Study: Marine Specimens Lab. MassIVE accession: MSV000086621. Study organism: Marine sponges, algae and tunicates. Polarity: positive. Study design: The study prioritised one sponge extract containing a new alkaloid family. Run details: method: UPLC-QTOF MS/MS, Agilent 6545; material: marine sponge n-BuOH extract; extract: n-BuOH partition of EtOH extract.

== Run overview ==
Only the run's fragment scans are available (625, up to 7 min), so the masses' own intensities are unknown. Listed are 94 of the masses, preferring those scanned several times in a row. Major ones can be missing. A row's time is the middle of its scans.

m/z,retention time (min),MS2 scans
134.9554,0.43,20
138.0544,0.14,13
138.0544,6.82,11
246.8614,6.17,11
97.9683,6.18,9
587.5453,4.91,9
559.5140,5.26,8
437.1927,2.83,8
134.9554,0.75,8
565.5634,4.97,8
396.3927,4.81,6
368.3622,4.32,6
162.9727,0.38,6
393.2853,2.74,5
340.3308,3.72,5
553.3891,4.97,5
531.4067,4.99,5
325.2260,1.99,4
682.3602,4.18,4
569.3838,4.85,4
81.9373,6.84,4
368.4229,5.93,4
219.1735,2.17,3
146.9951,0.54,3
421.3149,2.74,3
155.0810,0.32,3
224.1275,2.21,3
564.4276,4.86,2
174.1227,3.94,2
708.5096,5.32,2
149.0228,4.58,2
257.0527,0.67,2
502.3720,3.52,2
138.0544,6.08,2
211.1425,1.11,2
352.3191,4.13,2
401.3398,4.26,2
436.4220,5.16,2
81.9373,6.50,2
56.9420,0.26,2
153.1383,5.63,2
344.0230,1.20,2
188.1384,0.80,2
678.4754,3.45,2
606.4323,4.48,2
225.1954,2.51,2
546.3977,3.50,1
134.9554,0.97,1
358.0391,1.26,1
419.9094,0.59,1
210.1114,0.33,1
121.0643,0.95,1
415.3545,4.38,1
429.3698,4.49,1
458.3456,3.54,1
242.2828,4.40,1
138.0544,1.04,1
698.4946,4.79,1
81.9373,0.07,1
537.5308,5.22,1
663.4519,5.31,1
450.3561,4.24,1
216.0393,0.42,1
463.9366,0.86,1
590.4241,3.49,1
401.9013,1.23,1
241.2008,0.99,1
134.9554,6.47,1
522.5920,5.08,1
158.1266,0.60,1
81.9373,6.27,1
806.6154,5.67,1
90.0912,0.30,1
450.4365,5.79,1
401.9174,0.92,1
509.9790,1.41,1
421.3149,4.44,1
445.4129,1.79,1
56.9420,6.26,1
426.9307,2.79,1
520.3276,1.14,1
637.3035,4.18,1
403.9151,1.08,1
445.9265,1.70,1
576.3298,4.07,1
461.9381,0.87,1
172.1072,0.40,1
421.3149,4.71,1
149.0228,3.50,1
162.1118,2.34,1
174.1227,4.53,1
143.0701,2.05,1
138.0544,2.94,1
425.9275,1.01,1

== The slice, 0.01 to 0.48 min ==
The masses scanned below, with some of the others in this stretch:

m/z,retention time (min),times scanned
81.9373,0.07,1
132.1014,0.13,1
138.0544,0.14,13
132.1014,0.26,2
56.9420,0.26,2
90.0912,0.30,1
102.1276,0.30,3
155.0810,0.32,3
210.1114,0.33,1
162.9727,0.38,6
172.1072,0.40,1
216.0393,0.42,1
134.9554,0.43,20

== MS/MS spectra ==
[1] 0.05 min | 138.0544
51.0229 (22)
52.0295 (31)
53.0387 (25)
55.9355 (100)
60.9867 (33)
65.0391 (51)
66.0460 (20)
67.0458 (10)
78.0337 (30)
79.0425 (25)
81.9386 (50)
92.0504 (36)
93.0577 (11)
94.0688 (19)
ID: The ion is C7H8NO2+. Class: Pyridines and derivatives.
Peaks:
  51.0229: C4H3+ (loss of C3H5NO2)
  53.0387: C4H5+ (loss of C3H3NO2)
  65.0391: C5H5+ (loss of C2H3NO2)
  78.0337: C5H4N+ (loss of C2H4O2)
  92.0504: C6H6N+ (loss of CH2O2)

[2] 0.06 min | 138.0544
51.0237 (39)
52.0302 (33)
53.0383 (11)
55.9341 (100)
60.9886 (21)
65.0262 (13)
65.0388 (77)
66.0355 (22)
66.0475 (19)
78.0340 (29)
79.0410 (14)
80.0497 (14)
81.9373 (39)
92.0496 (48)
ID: The ion is C7H8NO2+. Class: Pyridines and derivatives.
Peaks:
  51.0237: C4H3+ (loss of C3H5NO2)
  53.0383: C4H5+ (loss of C3H3NO2)
  65.0388: C5H5+ (loss of C2H3NO2)
  78.0340: C5H4N+ (loss of C2H4O2)
  80.0497: C5H6N+ (loss of C2H2O2)
  92.0496: C6H6N+ (loss of CH2O2)

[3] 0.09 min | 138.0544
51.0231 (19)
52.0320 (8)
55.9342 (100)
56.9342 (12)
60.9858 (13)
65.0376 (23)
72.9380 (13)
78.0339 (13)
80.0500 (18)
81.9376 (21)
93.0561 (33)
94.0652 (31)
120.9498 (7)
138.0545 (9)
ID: The ion is C7H8NO2+. Much of the strong signal is not assigned to this ion.

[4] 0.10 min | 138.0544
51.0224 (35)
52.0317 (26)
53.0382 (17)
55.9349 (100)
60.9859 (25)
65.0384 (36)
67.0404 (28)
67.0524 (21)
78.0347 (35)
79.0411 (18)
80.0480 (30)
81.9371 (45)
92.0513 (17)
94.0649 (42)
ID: The ion is C7H8NO2+. Class: Pyridines and derivatives.
Peaks:
  51.0224: C4H3+ (loss of C3H5NO2)
  53.0382: C4H5+ (loss of C3H3NO2)
  65.0384: C5H5+ (loss of C2H3NO2)
  78.0347: C5H4N+ (loss of C2H4O2)
  80.0480: C5H6N+ (loss of C2H2O2)
  94.0649: C6H8N+ (loss of CO2)

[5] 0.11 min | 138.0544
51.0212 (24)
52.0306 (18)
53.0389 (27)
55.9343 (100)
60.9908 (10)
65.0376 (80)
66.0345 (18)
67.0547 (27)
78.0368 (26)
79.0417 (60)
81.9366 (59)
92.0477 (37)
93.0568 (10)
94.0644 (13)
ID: The ion is C7H8NO2+.

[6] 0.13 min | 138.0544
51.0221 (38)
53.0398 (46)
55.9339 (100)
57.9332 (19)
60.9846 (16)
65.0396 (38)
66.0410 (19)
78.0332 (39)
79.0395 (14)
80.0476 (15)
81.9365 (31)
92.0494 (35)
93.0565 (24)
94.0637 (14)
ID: The ion is C7H8NO2+. Class: Pyridines and derivatives.
Peaks:
  51.0221: C4H3+ (loss of C3H5NO2)
  53.0398: C4H5+ (loss of C3H3NO2)
  65.0396: C5H5+ (loss of C2H3NO2)
  78.0332: C5H4N+ (loss of C2H4O2)
  92.0494: C6H6N+ (loss of CH2O2)
  94.0637: C6H8N+ (loss of CO2)

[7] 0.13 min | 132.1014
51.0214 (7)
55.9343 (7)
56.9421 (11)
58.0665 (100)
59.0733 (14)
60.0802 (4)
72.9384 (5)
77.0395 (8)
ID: Ion C6H14NO2+, likely [M+H]+ of C6H13NO2; structure open. Class: Carboxylic acids and derivatives.
Peaks:
  51.0214: C4H3+
  58.0665: C3H8N+ (loss of C3H6O2)
  60.0802: C3H10N+ (loss of C3H4O2)

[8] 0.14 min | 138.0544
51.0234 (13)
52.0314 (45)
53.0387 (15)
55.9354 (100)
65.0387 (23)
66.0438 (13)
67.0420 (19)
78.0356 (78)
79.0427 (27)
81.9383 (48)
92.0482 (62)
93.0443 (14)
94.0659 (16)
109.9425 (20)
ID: The ion is C7H8NO2+. Much of the strong signal is not assigned to this ion.

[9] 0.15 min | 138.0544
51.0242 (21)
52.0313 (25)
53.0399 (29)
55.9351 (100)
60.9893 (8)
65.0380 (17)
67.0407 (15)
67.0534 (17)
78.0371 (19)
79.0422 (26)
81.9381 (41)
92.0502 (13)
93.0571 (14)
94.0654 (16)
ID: The ion is C7H8NO2+. Class: Pyridines and derivatives.
Peaks:
  51.0242: C4H3+ (loss of C3H5NO2)
  53.0399: C4H5+ (loss of C3H3NO2)
  65.0380: C5H5+ (loss of C2H3NO2)
  67.0534: C5H7+ (loss of C2HNO2)
  92.0502: C6H6N+ (loss of CH2O2)
  94.0654: C6H8N+ (loss of CO2)

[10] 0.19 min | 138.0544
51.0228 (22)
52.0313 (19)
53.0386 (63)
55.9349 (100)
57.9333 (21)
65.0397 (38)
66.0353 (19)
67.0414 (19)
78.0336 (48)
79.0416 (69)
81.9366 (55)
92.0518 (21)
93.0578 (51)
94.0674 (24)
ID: The ion is C7H8NO2+. Class: Pyridines and derivatives.
Peaks:
  51.0228: C4H3+ (loss of C3H5NO2)
  53.0386: C4H5+ (loss of C3H3NO2)
  65.0397: C5H5+ (loss of C2H3NO2)
  66.0353: C4H4N+ (loss of C3H4O2)
  78.0336: C5H4N+ (loss of C2H4O2)

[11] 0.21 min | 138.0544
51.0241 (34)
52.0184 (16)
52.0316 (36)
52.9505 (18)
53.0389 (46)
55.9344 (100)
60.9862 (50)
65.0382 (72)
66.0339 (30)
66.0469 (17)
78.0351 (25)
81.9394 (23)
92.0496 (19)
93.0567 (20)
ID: The ion is C7H8NO2+. Class: Pyridines and derivatives.
Peaks:
  51.0241: C4H3+ (loss of C3H5NO2)
  52.0184: C3H2N+ (loss of C4H6O2)
  53.0389: C4H5+ (loss of C3H3NO2)
  65.0382: C5H5+ (loss of C2H3NO2)
  66.0339: C4H4N+ (loss of C3H4O2)
  78.0351: C5H4N+ (loss of C2H4O2)
  92.0496: C6H6N+ (loss of CH2O2)

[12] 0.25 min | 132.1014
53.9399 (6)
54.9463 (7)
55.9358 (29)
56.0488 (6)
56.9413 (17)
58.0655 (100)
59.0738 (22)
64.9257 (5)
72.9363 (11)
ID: Ion C6H14NO2+, likely [M+H]+ of C6H13NO2; structure open. Class: Carboxylic acids and derivatives.
Peaks:
  56.0488: C3H6N+ (loss of C3H8O2)
  58.0655: C3H8N+ (loss of C3H6O2)

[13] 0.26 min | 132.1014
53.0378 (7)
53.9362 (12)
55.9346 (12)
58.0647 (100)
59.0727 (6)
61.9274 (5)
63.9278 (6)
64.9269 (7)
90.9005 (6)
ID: Ion C6H14NO2+, likely [M+H]+ of C6H13NO2; structure open. Class: Carboxylic acids and derivatives.
Peaks:
  53.0378: C4H5+
  58.0647: C3H8N+ (loss of C3H6O2)

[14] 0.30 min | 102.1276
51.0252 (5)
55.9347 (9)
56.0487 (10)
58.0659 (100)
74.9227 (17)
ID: Ion C6H16N+, likely [M+H]+ of C6H15N; structure open. Class: Organonitrogen compounds.
Candidates, with the chance of each:
  Triethylamine, CCN(CC)CC as [M+H]+ 0.40
  trimethyl(propyl)azanium, CCC[N+](C)(C)C as [M]+ 0.22
  N,N-dimethylbutylamine, CCCCN(C)C as [M+H]+ 0.05
  diethyl(dimethyl)azanium, CC[N+](C)(C)CC as [M]+ 0.04
  other 0.29
Peaks:
  58.0659: C3H8N+ (loss of C3H8)

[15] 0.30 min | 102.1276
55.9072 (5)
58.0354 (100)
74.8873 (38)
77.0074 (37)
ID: The ion is C6H16N+. Much of the strong signal is not assigned to this ion.

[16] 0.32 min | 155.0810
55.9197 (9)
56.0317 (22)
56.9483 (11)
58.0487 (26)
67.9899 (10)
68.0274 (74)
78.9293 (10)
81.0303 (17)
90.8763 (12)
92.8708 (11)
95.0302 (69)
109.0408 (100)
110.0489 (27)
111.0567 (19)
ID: Tentative composition C7H11N2O2+. Much of the strong signal is not assigned to this ion.

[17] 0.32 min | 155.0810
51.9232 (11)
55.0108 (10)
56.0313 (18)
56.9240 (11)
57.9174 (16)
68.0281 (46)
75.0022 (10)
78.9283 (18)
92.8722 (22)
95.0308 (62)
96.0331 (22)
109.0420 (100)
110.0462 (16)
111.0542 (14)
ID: Tentative composition C7H11N2O2+. Much of the strong signal is not assigned to this ion.

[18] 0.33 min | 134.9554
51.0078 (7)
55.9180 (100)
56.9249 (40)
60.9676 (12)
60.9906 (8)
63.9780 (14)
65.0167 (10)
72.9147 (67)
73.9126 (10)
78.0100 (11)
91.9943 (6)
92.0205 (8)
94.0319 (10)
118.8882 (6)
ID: Reads as inorganic or metal-containing ion.

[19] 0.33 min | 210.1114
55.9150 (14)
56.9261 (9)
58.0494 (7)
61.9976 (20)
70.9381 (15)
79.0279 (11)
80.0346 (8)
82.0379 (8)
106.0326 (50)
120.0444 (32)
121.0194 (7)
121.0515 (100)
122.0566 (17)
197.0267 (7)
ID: Ion C11H16NO3+, likely [M+H]+ of C11H15NO3; structure open.
Peaks:
  80.0346: CH6NO3+
  120.0444: C7H6NO+ (loss of C4H10O2)

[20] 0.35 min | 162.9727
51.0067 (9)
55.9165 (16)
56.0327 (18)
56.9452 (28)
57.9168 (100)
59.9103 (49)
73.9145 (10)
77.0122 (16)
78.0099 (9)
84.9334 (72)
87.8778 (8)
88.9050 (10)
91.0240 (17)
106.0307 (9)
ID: Reads as inorganic or metal-containing ion. A better scan would help confirm this.

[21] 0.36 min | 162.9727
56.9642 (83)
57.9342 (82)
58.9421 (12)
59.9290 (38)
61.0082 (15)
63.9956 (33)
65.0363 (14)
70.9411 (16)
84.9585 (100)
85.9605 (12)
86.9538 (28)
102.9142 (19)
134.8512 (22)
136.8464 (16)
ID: Reads as inorganic or metal-containing ion.

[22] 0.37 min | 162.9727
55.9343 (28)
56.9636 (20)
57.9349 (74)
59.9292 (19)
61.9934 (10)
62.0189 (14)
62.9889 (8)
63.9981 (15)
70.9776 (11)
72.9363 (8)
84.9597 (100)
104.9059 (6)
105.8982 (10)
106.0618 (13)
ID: Reads as inorganic or metal-containing ion.

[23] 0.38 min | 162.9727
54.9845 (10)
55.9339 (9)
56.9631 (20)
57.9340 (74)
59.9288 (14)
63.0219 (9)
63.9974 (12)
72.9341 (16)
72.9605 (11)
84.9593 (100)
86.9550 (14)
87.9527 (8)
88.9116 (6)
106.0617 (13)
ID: Reads as inorganic or metal-containing ion.

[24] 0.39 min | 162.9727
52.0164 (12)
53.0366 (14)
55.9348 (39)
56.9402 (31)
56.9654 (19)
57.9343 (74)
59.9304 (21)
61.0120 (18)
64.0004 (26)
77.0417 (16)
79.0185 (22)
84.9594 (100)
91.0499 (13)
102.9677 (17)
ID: Reads as inorganic or metal-containing ion. A better scan would help confirm this.

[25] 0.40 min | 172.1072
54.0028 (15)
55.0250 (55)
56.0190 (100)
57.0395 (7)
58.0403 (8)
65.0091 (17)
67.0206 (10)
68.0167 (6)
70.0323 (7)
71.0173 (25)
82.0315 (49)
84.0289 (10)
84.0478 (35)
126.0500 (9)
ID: Tentative composition C7H14N3O2+. A better scan would help confirm this. Much of the strong signal is not assigned to this ion.

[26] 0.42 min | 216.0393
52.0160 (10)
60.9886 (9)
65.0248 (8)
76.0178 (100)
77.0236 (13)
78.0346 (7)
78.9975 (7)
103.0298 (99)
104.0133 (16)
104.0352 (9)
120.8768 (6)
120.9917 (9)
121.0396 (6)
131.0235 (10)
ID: Ion C10H6N3O3+, likely [M+H]+ of C10H5N3O3; structure open.

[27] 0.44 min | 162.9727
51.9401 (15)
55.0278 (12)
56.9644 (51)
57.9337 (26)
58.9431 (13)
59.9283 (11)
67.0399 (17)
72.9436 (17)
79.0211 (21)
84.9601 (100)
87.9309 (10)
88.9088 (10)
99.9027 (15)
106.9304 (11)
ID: Reads as inorganic or metal-containing ion. A better scan would help confirm this.

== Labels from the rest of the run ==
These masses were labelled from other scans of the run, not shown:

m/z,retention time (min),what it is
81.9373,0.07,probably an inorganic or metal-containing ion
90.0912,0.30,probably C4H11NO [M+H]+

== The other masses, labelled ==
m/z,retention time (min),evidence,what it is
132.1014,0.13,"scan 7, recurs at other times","probably C6H13NO2 [M+H]+ (perhaps background, or a peak's tail)"
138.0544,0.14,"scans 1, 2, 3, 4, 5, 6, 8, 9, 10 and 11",C7H8NO2+
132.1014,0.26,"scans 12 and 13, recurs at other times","probably C6H13NO2 [M+H]+ (perhaps background, or a peak's tail)"
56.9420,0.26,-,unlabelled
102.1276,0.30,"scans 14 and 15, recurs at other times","probably C6H15N [M+H]+ (perhaps background, or a peak's tail)"
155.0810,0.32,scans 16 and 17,tentatively C7H11N2O2+ (the spectrum may be mixed)
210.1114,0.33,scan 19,probably C11H15NO3 [M+H]+
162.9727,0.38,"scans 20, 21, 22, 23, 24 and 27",probably an inorganic or metal-containing ion
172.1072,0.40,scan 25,tentatively C7H14N3O2+ (the spectrum may be mixed)
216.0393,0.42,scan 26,probably C10H5N3O3 [M+H]+
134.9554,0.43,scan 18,probably an inorganic or metal-containing ion